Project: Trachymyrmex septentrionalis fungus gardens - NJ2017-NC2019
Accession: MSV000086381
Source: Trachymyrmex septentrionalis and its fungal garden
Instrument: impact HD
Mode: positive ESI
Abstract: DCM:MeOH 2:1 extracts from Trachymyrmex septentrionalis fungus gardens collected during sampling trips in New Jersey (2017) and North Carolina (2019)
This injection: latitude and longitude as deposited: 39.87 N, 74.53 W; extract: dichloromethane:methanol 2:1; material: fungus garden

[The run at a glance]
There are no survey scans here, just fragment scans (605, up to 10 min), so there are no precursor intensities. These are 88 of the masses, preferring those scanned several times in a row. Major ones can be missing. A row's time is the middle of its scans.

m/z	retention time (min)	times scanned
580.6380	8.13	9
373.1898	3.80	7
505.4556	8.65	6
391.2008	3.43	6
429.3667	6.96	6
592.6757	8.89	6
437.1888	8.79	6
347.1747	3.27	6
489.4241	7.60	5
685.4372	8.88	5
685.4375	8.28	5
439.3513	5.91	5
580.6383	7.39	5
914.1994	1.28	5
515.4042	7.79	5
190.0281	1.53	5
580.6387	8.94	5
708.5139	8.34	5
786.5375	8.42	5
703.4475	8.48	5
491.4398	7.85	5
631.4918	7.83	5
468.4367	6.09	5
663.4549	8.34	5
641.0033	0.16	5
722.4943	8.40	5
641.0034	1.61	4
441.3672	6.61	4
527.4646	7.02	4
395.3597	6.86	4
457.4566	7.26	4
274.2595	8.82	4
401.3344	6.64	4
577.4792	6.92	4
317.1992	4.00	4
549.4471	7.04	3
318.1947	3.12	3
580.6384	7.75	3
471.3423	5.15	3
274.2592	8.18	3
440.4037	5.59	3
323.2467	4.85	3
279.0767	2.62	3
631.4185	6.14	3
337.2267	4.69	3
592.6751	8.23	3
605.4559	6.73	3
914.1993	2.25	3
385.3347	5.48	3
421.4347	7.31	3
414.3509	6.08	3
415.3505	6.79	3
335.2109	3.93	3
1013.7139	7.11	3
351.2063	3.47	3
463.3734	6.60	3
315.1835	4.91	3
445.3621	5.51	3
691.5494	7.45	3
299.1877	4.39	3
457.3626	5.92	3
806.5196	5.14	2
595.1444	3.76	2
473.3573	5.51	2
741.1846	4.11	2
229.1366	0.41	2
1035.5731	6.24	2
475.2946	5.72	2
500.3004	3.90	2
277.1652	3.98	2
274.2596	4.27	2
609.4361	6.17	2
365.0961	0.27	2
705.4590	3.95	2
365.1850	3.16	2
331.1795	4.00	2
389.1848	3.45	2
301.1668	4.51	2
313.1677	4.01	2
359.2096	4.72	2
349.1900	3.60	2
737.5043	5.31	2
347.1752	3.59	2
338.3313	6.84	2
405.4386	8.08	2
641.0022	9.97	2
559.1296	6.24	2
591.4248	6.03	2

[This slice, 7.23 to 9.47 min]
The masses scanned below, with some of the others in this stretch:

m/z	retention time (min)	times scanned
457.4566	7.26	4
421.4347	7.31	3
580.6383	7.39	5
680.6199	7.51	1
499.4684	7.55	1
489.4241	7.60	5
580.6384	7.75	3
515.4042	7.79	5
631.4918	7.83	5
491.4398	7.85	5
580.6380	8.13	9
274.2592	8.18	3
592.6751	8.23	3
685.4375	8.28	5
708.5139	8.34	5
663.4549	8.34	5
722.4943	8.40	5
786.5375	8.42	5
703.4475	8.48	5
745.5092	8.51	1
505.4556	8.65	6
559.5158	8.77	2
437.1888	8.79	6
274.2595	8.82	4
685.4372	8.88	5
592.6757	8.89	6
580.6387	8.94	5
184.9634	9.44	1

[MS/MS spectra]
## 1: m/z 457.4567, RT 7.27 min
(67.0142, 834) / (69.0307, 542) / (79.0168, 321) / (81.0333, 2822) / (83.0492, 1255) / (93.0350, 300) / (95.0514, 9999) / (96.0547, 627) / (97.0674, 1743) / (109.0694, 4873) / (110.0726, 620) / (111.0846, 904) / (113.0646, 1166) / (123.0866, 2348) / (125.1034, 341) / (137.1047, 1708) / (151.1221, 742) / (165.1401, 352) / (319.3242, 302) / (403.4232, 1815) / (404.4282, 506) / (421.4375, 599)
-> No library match. No formula scored well. Precursor loses 3 H2O to 403.4232. Fragments with one fitting formula: 83.0492 C5H7O+, 81.0333 C5H5O+.

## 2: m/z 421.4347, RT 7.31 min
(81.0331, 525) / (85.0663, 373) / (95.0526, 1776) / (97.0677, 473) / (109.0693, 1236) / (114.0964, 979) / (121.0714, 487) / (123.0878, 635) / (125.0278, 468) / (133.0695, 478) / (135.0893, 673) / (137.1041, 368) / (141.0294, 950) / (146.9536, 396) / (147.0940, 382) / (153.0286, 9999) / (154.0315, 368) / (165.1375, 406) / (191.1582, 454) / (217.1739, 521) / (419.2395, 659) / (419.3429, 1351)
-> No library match. No formula scored well. Fragments with one fitting formula: 141.0294 C5H5N2O3+, 81.0331 C5H5O+.

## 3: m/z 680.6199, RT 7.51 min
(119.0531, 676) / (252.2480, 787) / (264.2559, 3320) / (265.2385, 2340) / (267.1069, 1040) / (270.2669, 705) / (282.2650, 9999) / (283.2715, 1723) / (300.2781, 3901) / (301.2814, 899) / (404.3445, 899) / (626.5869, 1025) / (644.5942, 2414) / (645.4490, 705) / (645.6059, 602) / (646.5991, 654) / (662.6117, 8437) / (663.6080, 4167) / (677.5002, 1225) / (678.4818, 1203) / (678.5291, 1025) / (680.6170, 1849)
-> Ion formula probably C42H82NO5+. Some main peaks are unassigned, so the spectrum may be mixed.

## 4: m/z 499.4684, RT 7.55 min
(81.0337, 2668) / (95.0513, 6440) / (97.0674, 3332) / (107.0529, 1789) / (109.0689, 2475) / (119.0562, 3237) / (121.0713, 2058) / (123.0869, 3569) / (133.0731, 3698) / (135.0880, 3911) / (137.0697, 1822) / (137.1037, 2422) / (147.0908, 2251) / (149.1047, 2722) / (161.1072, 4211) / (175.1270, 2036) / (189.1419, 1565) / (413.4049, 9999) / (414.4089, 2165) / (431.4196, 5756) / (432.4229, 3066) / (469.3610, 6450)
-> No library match. No formula scored well. Fragments with one fitting formula: 161.1072 C10H13N2+, 81.0337 C5H5O+.

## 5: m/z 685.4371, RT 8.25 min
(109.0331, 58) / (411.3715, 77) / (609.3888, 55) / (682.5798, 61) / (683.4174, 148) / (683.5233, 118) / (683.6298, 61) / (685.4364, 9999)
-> The ion is C42H63NaO4P+. This ion alone may not settle the call.

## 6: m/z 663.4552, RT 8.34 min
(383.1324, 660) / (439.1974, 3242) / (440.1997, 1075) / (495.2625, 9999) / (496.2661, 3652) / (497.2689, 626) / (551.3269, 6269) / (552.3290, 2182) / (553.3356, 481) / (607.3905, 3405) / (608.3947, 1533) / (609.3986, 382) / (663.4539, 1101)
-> The ion is C42H64O4P+. This scan alone may not settle the call.

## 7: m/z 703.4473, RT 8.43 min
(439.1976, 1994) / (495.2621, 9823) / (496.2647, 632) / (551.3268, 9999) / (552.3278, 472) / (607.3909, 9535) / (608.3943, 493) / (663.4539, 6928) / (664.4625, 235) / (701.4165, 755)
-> Ion formula probably C42H65NaO5P+. (p = 0.87).
Peak assignments: 495.2621 C28H41NaO4P+; 607.3909 C38H56O4P+ (C4H9NaO lost); 663.4539 C42H64O4P+ (HNaO lost)

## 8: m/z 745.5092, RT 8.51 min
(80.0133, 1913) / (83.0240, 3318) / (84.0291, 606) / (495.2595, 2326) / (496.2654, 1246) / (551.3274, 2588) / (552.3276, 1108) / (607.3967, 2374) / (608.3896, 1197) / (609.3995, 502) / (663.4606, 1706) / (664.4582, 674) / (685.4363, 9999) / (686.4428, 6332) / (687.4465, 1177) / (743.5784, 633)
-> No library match. No formula scored well. Fragments with one fitting formula: 83.0240 C3H3N2O+, 80.0133 C4H2NO+.

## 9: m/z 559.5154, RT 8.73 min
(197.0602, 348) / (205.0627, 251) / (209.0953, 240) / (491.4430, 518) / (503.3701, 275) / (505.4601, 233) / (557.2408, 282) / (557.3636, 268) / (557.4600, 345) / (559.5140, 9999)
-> Reads as inorganic or metal-containing ion. This scan alone may not settle the call. (p = 0.78)

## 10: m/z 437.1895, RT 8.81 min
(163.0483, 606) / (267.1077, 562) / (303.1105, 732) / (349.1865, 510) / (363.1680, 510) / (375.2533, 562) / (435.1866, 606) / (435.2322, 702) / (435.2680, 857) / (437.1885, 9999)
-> Ion formula probably C25H29N2O3S+. This scan alone may not settle the call.

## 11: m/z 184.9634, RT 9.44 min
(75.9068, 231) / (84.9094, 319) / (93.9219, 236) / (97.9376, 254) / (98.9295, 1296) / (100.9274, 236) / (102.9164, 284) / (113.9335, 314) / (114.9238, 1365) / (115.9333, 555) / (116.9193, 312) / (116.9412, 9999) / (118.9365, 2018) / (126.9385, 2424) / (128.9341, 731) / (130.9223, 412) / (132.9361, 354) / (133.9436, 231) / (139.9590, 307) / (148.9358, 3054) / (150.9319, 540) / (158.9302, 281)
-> Reads as inorganic or metal-containing ion. (p = 0.80)

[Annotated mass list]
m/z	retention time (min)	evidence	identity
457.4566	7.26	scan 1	no label
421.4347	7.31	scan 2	no label
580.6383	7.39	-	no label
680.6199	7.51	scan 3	tentatively C42H82NO5+ (the spectrum may be mixed)
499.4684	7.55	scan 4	no label
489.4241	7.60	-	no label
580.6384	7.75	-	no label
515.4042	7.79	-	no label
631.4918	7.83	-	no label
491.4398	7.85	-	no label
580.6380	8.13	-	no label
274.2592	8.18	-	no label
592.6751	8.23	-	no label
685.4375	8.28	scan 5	probably C42H63NaO4P+
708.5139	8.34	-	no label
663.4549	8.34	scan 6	probably C42H64O4P+
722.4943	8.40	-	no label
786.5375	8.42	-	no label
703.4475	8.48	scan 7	tentatively C42H65NaO5P+
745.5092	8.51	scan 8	no label
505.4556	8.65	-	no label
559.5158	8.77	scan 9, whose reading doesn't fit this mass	no label
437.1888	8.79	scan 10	tentatively C25H29N2O3S+
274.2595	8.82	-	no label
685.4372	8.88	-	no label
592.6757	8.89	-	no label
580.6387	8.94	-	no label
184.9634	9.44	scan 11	probably an inorganic or metal-containing ion